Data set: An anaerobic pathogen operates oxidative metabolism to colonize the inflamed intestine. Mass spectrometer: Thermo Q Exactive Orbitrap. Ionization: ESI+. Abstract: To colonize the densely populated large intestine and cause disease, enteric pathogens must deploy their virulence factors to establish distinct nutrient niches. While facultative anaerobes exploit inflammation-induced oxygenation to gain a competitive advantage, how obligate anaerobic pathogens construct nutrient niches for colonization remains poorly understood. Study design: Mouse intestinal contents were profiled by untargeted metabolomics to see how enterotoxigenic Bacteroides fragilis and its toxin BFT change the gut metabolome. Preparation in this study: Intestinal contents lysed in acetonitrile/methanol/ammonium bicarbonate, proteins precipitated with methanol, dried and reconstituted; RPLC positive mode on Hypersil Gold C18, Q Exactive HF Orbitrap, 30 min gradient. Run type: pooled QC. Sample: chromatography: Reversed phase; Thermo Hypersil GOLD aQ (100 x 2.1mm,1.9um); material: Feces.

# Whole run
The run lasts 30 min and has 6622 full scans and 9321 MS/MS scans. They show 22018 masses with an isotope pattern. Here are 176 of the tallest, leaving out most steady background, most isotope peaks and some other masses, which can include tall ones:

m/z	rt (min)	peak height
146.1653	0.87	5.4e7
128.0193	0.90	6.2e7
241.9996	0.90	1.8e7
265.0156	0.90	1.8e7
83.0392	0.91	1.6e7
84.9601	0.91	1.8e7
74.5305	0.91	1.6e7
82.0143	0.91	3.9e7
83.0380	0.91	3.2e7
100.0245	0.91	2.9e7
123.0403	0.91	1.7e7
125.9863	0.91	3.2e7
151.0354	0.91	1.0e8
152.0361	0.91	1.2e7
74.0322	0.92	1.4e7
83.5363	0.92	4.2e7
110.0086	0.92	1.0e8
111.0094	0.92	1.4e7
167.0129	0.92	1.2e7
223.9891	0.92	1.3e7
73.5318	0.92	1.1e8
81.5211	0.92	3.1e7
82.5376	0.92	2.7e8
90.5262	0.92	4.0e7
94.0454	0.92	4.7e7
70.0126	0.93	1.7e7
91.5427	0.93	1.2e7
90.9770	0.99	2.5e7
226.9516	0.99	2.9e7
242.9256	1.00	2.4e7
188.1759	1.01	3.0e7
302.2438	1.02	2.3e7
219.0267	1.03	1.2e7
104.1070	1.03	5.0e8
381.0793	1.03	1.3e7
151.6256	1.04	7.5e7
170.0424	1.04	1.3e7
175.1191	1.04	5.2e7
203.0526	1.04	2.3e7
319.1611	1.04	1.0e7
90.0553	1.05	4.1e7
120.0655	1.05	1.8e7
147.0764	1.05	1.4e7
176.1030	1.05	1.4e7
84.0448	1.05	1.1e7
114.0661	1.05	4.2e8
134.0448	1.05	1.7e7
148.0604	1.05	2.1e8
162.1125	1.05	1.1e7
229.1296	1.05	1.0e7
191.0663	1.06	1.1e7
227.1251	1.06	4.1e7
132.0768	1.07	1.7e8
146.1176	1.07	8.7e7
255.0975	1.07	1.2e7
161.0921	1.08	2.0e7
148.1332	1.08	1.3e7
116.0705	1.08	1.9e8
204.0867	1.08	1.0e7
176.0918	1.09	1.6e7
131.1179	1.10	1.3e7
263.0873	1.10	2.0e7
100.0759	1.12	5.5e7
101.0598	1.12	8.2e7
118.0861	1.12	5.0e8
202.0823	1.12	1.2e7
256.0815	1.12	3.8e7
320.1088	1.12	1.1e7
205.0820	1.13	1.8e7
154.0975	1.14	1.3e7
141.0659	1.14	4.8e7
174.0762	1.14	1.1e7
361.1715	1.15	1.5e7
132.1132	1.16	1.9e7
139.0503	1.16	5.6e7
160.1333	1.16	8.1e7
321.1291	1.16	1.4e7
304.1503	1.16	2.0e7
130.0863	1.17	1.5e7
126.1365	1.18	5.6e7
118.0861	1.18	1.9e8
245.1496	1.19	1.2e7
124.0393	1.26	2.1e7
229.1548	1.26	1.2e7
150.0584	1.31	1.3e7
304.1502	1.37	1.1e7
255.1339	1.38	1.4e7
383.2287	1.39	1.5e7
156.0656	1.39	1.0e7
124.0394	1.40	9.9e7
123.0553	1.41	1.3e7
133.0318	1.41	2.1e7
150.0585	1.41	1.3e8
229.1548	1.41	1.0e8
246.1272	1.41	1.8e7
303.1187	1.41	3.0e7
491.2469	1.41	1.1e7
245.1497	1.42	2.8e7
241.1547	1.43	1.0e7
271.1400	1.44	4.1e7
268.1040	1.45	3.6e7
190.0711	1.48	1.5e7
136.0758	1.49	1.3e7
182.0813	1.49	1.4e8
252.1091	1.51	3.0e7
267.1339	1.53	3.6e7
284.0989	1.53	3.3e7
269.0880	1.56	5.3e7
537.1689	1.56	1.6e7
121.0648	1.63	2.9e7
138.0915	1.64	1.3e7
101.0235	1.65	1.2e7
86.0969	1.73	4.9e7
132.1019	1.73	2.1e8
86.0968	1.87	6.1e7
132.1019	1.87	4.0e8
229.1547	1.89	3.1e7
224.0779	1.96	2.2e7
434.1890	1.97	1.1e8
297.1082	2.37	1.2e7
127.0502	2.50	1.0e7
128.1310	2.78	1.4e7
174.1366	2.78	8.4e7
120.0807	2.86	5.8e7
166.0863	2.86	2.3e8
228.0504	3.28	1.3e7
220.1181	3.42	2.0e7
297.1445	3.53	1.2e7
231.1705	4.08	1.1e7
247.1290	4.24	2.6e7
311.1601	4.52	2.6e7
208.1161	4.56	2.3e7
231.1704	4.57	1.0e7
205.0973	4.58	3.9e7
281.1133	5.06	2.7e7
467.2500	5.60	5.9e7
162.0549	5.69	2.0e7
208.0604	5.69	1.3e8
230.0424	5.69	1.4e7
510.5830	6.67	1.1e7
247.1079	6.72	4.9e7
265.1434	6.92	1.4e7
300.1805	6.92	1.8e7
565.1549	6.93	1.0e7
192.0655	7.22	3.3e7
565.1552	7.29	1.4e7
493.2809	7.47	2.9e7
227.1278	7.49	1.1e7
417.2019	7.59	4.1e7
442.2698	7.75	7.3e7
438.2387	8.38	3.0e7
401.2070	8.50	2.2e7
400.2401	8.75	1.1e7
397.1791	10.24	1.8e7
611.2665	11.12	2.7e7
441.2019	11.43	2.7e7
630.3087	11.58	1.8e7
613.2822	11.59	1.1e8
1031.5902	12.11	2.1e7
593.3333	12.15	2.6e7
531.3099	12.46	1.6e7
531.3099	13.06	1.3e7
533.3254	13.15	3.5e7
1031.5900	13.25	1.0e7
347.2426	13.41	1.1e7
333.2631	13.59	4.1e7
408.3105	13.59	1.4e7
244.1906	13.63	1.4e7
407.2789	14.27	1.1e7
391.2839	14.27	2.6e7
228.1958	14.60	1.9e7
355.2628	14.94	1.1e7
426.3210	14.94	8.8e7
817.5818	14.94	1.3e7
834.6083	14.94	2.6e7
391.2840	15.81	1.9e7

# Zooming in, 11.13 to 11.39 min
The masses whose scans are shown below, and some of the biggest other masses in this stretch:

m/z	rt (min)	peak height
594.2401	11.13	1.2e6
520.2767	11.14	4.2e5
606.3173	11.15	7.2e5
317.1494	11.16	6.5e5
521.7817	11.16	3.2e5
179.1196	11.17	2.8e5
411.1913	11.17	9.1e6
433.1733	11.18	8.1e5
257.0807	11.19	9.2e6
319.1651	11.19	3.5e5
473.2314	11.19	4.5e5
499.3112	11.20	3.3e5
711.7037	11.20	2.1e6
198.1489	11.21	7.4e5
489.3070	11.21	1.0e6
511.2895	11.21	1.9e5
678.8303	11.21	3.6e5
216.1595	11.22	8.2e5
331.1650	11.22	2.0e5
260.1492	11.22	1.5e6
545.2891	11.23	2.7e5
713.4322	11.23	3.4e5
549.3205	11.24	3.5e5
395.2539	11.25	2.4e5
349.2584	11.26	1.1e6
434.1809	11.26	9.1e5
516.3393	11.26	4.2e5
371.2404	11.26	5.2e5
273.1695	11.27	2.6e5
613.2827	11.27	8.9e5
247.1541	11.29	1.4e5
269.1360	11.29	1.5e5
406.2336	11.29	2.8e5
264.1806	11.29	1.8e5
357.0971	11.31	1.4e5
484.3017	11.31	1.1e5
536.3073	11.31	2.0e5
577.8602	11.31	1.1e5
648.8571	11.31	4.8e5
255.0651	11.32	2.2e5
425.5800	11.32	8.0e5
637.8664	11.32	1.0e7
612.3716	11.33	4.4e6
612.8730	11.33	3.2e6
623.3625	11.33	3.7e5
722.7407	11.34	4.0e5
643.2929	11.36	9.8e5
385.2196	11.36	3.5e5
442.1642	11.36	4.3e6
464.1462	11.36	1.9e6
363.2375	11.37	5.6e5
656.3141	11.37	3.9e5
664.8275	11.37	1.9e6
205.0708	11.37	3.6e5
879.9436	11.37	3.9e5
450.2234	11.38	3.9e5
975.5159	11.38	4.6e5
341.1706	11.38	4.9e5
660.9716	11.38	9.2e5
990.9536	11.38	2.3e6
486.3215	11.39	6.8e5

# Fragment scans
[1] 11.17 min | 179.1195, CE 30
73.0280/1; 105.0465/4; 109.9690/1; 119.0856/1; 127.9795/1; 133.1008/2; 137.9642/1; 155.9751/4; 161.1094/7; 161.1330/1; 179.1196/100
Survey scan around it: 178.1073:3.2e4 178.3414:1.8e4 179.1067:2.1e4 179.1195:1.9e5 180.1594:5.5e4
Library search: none. Formula: undetermined. Precursor loses H2O to 161.1094. Low-mass fragments fit 119.0856 C9H11+.

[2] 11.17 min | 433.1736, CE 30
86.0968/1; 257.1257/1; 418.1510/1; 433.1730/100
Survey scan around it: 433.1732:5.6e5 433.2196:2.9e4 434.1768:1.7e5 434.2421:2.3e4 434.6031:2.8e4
Best ion formula, uncertain: C23H26N2NaO5+.
Peaks: 86.0968 C5H12N+; 257.1257 C13H18N2NaO2+; 418.1510 C22H23N2NaO5+•; 433.1730 C23H26N2NaO5+ (precursor)

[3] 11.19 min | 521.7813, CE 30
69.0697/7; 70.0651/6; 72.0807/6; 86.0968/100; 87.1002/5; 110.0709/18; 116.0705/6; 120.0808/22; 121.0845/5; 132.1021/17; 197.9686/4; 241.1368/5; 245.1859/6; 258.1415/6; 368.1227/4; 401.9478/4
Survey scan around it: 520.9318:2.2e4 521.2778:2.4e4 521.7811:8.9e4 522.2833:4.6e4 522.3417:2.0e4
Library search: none. Formula: undetermined. Low-mass fragments fit 132.1021 C6H14NO2+, 120.0808 C8H10N+, 116.0705 C5H10NO2+, 110.0709 C5H8N3+, 86.0968 C5H12N+, 72.0807 C4H10N+, 70.0651 C4H8N+, 69.0697 C5H9+. The spectrum may be mixed.

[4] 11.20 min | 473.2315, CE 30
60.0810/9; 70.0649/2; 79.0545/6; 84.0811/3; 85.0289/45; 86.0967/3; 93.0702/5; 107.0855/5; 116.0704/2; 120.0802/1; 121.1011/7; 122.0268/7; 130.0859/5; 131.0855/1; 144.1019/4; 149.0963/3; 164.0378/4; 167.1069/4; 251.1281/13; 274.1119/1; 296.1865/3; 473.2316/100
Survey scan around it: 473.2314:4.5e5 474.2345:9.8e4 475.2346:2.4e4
Best ion formula, uncertain: C22H37N2O7S+.
Possible structures for C22H36N2O7S [M+H]+ (probability): 0.13 CCC=CCC=CC(CC(=O)OC(CC(=O)[O-])C[N+](C)(C)C)SCC(NC(C)=O)C(=O)O (in silico); 0.87 none of these
Peaks: 60.0810 C3H10N+; 79.0545 C6H7+; 84.0811 C5H10N+; 85.0289 C4H5O2+; 86.0967 C5H12N+; 93.0702 C7H9+; 107.0855 C8H11+; 116.0704 C5H10NO2+; 121.1011 C9H13+; 122.0268 C3H8NO2S+; 130.0859 C6H12NO2+; 144.1019 C7H14NO2+; 149.0963 C10H13O+; 164.0378 C5H10NO3S+; 167.1069 C10H15O2+; 251.1281 C14H19O4+; 296.1865 C16H26NO4+; 473.2316 C22H37N2O7S+ (precursor)

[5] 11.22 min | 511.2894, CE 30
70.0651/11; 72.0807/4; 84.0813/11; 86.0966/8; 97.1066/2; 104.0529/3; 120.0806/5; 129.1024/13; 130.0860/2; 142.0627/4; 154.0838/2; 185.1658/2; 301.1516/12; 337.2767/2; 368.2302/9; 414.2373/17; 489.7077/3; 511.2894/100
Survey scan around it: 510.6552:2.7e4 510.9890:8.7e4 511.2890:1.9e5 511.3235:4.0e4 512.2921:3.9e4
Ion C26H40N4NaO5+, likely [M+Na]+ of C26H40N4O5; structure open.
Peaks: 70.0651 C4H8N+; 72.0807 C4H10N+; 84.0813 C5H10N+; 86.0966 C5H12N+; 120.0806 C8H10N+; 129.1024 C6H13N2O+; 130.0860 C6H12NO2+; 142.0627 C8H9NNa+; 154.0838 C6H13NNaO2+; 185.1658 C10H21N2O+; 337.2767 C24H35N+•; 368.2302 C20H31N3NaO2+; 414.2373 C21H33N3NaO4+; 511.2894 C26H40N4NaO5+ (precursor)

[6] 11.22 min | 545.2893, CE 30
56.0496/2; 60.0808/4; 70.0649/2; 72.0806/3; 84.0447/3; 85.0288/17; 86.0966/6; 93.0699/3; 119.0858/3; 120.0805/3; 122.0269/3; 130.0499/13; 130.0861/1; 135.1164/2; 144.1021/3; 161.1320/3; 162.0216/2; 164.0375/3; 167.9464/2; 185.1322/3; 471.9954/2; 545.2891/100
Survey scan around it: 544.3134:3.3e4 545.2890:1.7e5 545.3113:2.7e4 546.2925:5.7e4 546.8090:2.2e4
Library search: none. Candidate ion formulas, none certain: C26H45N2O8S+, score 0.25. Low-mass fragments fit 144.1021 C7H14NO2+, 135.1164 C10H15+, 130.0861 C6H12NO2+, 130.0499 C5H8NO3+, 120.0805 C8H10N+, 119.0858 C9H11+, 93.0699 C7H9+, 86.0966 C5H12N+, 85.0288 C4H5O2+, 84.0447 C4H6NO+, 72.0806 C4H10N+, 70.0649 C4H8N+, 60.0808 C3H10N+, 56.0496 C3H6N+.

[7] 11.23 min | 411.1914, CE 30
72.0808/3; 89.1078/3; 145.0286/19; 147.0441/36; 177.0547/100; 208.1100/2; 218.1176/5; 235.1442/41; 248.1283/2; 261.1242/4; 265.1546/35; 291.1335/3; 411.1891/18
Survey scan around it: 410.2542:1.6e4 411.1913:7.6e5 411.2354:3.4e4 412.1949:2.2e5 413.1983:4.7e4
[M+H]+ of C23H26N2O5, probably COc1cc(C=CC(=O)NCCCCNC(=O)C=Cc2ccc(O)cc2)ccc1O. Likely class: Cinnamic acids and derivatives.
Possible structures for C23H26N2O5 [M+H]+ (probability): 0.73 COc1cc(C=CC(=O)NCCCCNC(=O)C=Cc2ccc(O)cc2)ccc1O; 0.04 Coumaroyl feruloylputrescine, COc1cc(C=CC(=O)N(CCCCN)C(=O)C=Cc2ccc(O)cc2)ccc1O; 0.23 none of these
Peaks: 145.0286 C9H5O2+; 147.0441 C9H7O2+ coumaroyl acylium; 177.0547 C10H9O3+ feruloyl acylium; 218.1176 C13H16NO2+ (*CCCCNC(=O)C=Cc1ccc(O)cc1); 235.1442 C13H19N2O2+ (*NCCCCNC(=O)C=Cc1ccc(O)cc1); 261.1242 C14H17N2O3+; 265.1546 C14H21N2O3+; 411.1891 C23H27N2O5+ (precursor)

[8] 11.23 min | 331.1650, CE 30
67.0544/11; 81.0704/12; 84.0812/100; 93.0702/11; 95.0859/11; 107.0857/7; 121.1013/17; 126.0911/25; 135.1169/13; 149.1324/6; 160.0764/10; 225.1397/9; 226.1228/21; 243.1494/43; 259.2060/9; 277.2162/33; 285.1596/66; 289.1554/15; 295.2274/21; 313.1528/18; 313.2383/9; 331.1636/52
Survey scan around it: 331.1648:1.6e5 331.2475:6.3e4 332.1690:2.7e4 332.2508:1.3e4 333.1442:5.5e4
Tentatively feruloyltyramine, COc1cc(C=CC(=O)NCCc2ccc(O)cc2)ccc1O (C18H19NO4, [M+NH4]+). Another ion of the same compound would help confirm this.
Peaks: 67.0544 C5H7+; 81.0704 C6H9+; 84.0812 C5H10N+; 93.0702 C7H9+; 95.0859 C7H11+; 107.0857 C8H11+; 121.1013 C9H13+; 126.0911 C7H12NO+; 135.1169 C10H15+; 149.1324 C11H17+; 160.0764 C10H10NO+; 225.1397 C15H17N2+; 226.1228 C15H16NO+; 243.1494 C15H19N2O+; 285.1596 C17H21N2O2+; 289.1554 C16H21N2O3+; 331.1636 C18H23N2O4+ (precursor)

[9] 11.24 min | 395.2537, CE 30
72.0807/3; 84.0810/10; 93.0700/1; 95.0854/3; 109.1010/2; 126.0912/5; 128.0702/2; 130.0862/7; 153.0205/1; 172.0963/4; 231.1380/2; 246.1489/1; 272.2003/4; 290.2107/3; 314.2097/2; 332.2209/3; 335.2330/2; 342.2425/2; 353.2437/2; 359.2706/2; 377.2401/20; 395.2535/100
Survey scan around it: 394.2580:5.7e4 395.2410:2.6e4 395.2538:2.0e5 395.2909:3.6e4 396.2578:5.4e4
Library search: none. Formula: undetermined. Low-mass fragments fit 130.0862 C6H12NO2+, 128.0702 C6H10NO2+, 126.0912 C7H12NO+, 109.1010 C8H13+, 95.0854 C7H11+, 93.0700 C7H9+, 84.0810 C5H10N+, 72.0807 C4H10N+.

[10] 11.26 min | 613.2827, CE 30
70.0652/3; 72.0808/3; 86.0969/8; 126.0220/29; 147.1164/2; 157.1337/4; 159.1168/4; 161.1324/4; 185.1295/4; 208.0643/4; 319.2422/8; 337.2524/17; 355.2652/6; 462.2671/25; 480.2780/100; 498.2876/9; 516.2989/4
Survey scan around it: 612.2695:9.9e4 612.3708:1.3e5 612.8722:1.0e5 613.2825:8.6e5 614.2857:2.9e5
Ion formula C26H49N2O10S2+; adduct and structure open.

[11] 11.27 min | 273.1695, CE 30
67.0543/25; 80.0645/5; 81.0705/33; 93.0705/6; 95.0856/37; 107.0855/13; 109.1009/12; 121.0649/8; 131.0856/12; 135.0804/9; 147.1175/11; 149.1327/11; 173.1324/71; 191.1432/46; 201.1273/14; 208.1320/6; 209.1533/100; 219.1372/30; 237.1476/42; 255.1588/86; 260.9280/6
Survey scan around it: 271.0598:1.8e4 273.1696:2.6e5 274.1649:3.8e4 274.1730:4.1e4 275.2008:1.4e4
Level 3: related to the [M+H]+ ion of Hydroxysebacic acid, O=C(O)CCCCCCC(O)CC(=O)O, with +C4H6 (+54.0470 Da). That gives C14H24O5 ([M+H]+). The formula is firmer than the structure.
Peaks: 67.0543 C5H7+; 93.0705 C7H9+; 95.0856 C7H11+; 109.1009 C8H13+; 147.1175 C11H15+; 149.1327 C11H17+; 173.1324 C13H17+; 191.1432 C13H19O+; 201.1273 C14H17O+; 209.1533 C13H21O2+; 219.1372 C14H19O2+; 255.1588 C14H23O4+

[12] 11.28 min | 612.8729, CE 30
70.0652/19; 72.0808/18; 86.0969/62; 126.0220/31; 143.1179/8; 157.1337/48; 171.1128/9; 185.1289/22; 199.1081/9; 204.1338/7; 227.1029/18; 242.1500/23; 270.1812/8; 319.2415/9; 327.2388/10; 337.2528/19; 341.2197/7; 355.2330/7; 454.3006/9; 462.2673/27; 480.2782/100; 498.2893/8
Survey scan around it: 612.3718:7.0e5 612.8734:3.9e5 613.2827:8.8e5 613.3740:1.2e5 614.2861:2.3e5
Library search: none. Formula: undetermined. Low-mass fragments fit 171.1128 C8H15N2O2+, 157.1337 C8H17N2O+, 143.1179 C7H15N2O+, 86.0969 C5H12N+, 72.0808 C4H10N+, 70.0652 C4H8N+. The spectrum may be mixed.

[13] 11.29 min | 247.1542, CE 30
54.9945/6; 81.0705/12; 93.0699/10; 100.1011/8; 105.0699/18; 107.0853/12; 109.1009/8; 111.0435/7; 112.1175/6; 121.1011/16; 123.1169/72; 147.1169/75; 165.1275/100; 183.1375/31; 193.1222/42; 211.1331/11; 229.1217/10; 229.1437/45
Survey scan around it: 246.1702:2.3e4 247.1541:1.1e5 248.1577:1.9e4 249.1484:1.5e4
Ion C12H23O5+, likely [M+H]+ of C12H22O5; structure open.
Peaks: 81.0705 C6H9+; 93.0699 C7H9+; 105.0699 C8H9+; 107.0853 C8H11+; 109.1009 C8H13+; 111.0435 C6H7O2+; 121.1011 C9H13+; 123.1169 C9H15+; 147.1169 C11H15+; 165.1275 C11H17O+; 183.1375 C11H19O2+; 193.1222 C12H17O2+; 211.1331 C12H19O3+; 229.1437 C12H21O4+

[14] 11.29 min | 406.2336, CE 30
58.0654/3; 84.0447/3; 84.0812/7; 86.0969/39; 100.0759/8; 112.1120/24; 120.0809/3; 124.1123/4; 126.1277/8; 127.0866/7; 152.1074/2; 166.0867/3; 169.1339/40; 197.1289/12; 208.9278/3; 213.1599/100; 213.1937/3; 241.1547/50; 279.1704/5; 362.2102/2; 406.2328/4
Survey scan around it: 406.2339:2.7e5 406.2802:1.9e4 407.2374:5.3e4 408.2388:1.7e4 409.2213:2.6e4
Ion C21H32N3O5+, likely [M+H]+ of C21H31N3O5; structure open.
Peaks: 84.0812 C5H10N+; 86.0969 C5H12N+; 100.0759 C5H10NO+; 112.1120 C7H14N+; 124.1123 C8H14N+; 126.1277 C8H16N+; 127.0866 C6H11N2O+; 169.1339 C9H17N2O+; 197.1289 C10H17N2O2+; 213.1599 C11H21N2O2+; 241.1547 C12H21N2O3+; 279.1704 C15H23N2O3+; 406.2328 C21H32N3O5+ (precursor)

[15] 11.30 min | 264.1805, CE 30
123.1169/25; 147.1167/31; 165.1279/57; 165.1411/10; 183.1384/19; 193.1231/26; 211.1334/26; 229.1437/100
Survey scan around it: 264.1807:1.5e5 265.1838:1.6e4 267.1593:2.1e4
Comes out with scan 13, and the two masses fit one molecule, C12H22O5, as [M+H]+ there and [M+NH4]+ here. The ion is then C12H26NO5+.
Possible structures for C12H22O5 [M+NH4]+ (probability): 0.12 3-hydroxydodecanedioic acid, O=C(O)CCCCCCCCC(O)CC(=O)O; 0.88 none of these
Peaks: 123.1169 C9H15+; 147.1167 C11H15+; 165.1279 C11H17O+; 183.1384 C11H19O2+; 193.1231 C12H17O2+; 211.1334 C12H19O3+; 229.1437 C12H21O4+

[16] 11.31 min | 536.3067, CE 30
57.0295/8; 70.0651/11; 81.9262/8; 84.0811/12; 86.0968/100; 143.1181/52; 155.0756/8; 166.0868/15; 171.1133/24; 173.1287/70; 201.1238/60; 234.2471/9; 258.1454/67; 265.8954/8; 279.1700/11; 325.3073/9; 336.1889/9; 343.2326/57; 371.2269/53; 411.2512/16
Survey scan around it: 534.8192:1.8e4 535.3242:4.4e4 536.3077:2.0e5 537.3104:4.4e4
Ion C26H42N5O7+, likely [M+H]+ of C26H41N5O7; structure open.
Peaks: 70.0651 C4H8N+; 84.0811 C5H10N+; 86.0968 C5H12N+; 143.1181 C7H15N2O+; 166.0868 C9H12NO2+; 171.1133 C8H15N2O2+; 173.1287 C8H17N2O2+; 201.1238 C9H17N2O3+; 258.1454 C11H20N3O4+; 279.1700 C15H23N2O3+; 336.1889 C12H26N5O6+; 411.2512 C24H33N3O3+•

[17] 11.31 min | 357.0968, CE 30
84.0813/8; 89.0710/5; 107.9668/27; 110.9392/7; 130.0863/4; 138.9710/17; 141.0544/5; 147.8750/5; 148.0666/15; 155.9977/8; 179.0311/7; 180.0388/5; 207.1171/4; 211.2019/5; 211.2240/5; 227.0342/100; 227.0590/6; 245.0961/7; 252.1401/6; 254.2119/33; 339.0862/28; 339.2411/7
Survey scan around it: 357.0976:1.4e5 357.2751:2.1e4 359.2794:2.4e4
Best ion formula, uncertain: C19H17O7+.
Peaks: 141.0544 C7H9O3+; 207.1171 C16H15+; 227.0342 C13H7O4+; 245.0961 C18H13O+; 339.0862 C19H15O6+

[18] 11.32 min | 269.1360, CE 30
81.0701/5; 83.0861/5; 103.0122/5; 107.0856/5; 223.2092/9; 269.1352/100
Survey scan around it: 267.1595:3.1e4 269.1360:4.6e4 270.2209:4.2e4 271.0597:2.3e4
Comes out with scan 13, and together they fit one molecule, C12H22O5, as [M+H]+ there and [M+Na]+ here. So this ion is probably C12H22NaO5+.
Peaks: 81.0701 C6H9+; 83.0861 C6H11+; 107.0856 C8H11+; 269.1352 C12H22NaO5+ (precursor)

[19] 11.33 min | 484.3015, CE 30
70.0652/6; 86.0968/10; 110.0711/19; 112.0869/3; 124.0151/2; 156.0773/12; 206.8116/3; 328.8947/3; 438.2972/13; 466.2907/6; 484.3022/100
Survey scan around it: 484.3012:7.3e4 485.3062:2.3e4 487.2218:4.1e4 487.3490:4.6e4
Ion C24H42N3O7+, likely [M+H]+ of C24H41N3O7; structure open. Likely class: Carboxylic acids and derivatives. A better scan would help confirm this.
Peaks: 70.0652 C4H8N+; 86.0968 C5H12N+; 110.0711 C5H8N3+; 112.0869 C5H10N3+; 124.0151 C4H2N3O2+; 156.0773 C6H10N3O2+; 438.2972 C23H40N3O5+; 466.2907 C24H40N3O6+; 484.3022 C24H42N3O7+ (precursor)

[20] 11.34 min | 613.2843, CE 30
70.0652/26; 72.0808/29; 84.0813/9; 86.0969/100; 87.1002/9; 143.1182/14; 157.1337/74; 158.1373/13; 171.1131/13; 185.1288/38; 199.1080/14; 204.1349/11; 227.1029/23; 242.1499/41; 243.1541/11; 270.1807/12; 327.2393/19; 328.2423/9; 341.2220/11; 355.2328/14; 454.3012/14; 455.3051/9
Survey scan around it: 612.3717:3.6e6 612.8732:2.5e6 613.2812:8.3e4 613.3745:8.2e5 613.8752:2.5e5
[M+NH4]+ of C26H45NO10S2; a weak lead is 3-Sulfocholyltaurine, CC(CCC(=O)NCCS(=O)(=O)O)C1CCC2C3C(O)CC4CC(OS(=O)(=O)O)CCC4(C)C3CC(O)C12C or something close to it. Likely class: Steroids and steroid derivatives. A better scan would help confirm this. The spectrum may be mixed.
Possible structures for C26H45NO10S2 [M+NH4]+ (probability): 0.13 3-Sulfocholyltaurine, CC(CCC(=O)NCCS(=O)(=O)O)C1CCC2C3C(O)CC4CC(OS(=O)(=O)O)CCC4(C)C3CC(O)C12C; 0.06 CC(CCC(=O)NCCS(=O)(=O)O)C1CCC2C3C(OS(=O)(=O)O)CC4CC(O)CCC4(C)C3CC(O)C12C; 0.04 CC(CCC(=O)NCCS(=O)(=O)O)C1CCC2C3C(OS(=O)(=O)O)C(O)C4CC(O)CCC4(C)C3CCC12C; 0.77 none of these
Peaks: 70.0652 C4H8N+; 72.0808 C4H10N+; 84.0813 C5H10N+; 86.0969 C5H12N+; 143.1182 C7H15N2O+; 157.1337 C8H17N2O+; 171.1131 C8H15N2O2+; 185.1288 C9H17N2O2+; 199.1080 C9H15N2O3+; 227.1029 C10H15N2O4+; 355.2328 C16H35O8+; 455.3051 C22H47O7S+

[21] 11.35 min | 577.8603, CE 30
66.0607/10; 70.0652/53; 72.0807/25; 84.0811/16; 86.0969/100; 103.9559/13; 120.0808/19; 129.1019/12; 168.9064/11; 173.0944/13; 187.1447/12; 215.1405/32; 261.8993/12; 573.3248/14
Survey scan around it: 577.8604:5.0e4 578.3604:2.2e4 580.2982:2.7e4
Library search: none. Formula: undetermined. Low-mass fragments fit 129.1019 C6H13N2O+, 120.0808 C8H10N+, 86.0969 C5H12N+, 84.0811 C5H10N+, 72.0807 C4H10N+, 70.0652 C4H8N+.

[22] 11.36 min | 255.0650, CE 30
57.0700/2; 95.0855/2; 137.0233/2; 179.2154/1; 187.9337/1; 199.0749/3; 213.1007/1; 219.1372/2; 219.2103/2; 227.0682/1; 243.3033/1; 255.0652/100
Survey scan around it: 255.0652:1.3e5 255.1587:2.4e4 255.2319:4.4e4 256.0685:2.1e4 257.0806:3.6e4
Tentatively Daidzein, O=c1c(-c2ccc(O)cc2)coc2cc(O)ccc12 (C15H10O4, [M+H]+).

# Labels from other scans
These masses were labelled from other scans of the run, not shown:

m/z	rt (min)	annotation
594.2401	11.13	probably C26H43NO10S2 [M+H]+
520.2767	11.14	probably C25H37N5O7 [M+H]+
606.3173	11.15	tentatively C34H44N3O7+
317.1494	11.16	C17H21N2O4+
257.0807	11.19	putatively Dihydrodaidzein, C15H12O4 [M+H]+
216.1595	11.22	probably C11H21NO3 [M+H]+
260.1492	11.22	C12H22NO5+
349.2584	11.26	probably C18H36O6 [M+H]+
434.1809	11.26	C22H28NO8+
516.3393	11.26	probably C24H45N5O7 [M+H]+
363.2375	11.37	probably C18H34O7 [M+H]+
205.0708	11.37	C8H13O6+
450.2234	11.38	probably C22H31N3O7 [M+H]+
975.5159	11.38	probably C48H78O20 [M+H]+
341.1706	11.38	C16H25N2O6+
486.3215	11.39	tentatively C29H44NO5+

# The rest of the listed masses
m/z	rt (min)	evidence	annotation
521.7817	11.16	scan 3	unassigned
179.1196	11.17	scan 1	unassigned
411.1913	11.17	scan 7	likely COc1cc(C=CC(=O)NCCCCNC(=O)C=Cc2ccc(O)cc2)ccc1O, C23H26N2O5 [M+H]+
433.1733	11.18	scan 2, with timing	probably [M+Na]+ of the molecule that gives 411.1913 (C23H26N2O5)
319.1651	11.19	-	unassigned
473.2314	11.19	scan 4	tentatively C22H37N2O7S+
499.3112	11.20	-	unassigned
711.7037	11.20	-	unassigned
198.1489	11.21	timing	probably [M+H-H2O]+ of the molecule that gives 216.1595 (C11H21NO3)
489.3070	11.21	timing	probably [M+H]+ of the molecule that gives 511.2895 (C26H40N4O5)
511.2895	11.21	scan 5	probably C26H40N4O5 [M+Na]+
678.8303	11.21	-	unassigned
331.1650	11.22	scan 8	tentatively feruloyltyramine, C18H19NO4 [M+NH4]+
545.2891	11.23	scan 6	unassigned
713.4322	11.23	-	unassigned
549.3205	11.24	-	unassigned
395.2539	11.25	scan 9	unassigned
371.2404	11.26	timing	probably [M+Na]+ of the molecule that gives 349.2584 (C18H36O6)
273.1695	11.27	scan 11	probably C14H24O5 [M+H]+
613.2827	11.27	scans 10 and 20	tentatively 3-Sulfocholyltaurine or an isomer, C26H45NO10S2 [M+NH4]+ (the spectrum may be mixed)
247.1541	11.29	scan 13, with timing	probably [M+H]+ of the molecule that gives 264.1806 (C12H22O5)
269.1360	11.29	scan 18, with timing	probably [M+Na]+ of the molecule that gives 264.1806 (C12H22O5)
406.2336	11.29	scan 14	probably C21H31N3O5 [M+H]+
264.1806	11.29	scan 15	probably C12H22O5 [M+NH4]+
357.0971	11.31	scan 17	tentatively C19H17O7+
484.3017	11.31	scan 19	probably C24H41N3O7 [M+H]+
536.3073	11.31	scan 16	probably C26H41N5O7 [M+H]+
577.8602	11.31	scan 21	unassigned
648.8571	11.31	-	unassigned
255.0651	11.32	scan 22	tentatively Daidzein, C15H10O4 [M+H]+
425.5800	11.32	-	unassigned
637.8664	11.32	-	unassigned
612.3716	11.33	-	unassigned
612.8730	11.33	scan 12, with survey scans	probably an isotope peak of 612.3716
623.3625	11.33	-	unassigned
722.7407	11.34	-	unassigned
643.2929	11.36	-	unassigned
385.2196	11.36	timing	probably [M+Na]+ of the molecule that gives 363.2375 (C18H34O7)
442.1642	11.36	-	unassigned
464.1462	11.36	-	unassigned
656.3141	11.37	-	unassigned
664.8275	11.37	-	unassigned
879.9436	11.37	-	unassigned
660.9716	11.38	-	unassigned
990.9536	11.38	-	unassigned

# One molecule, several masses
- At 11.17 min, 2 masses probably come from one molecule, likely COc1cc(C=CC(=O)NCCCCNC(=O)C=Cc2ccc(O)cc2)ccc1O (C23H26N2O5): 411.1913 [M+H]+ and 433.1733 [M+Na]+.
- At 11.21 min, 2 masses probably come from one molecule, C26H40N4O5: 511.2895 [M+Na]+ and 489.3070 [M+H]+.
- At 11.22 min, 2 masses probably come from one molecule, C11H21NO3: 216.1595 [M+H]+ and 198.1489 [M+H-H2O]+.
- At 11.26 min, 2 masses probably come from one molecule, C18H36O6: 349.2584 [M+H]+ and 371.2404 [M+Na]+.
- At 11.29 min, 3 masses probably come from one molecule, C12H22O5: 264.1806 [M+NH4]+, 247.1541 [M+H]+ and 269.1360 [M+Na]+.
- At 11.37 min, 2 masses probably come from one molecule, C18H34O7: 363.2375 [M+H]+ and 385.2196 [M+Na]+.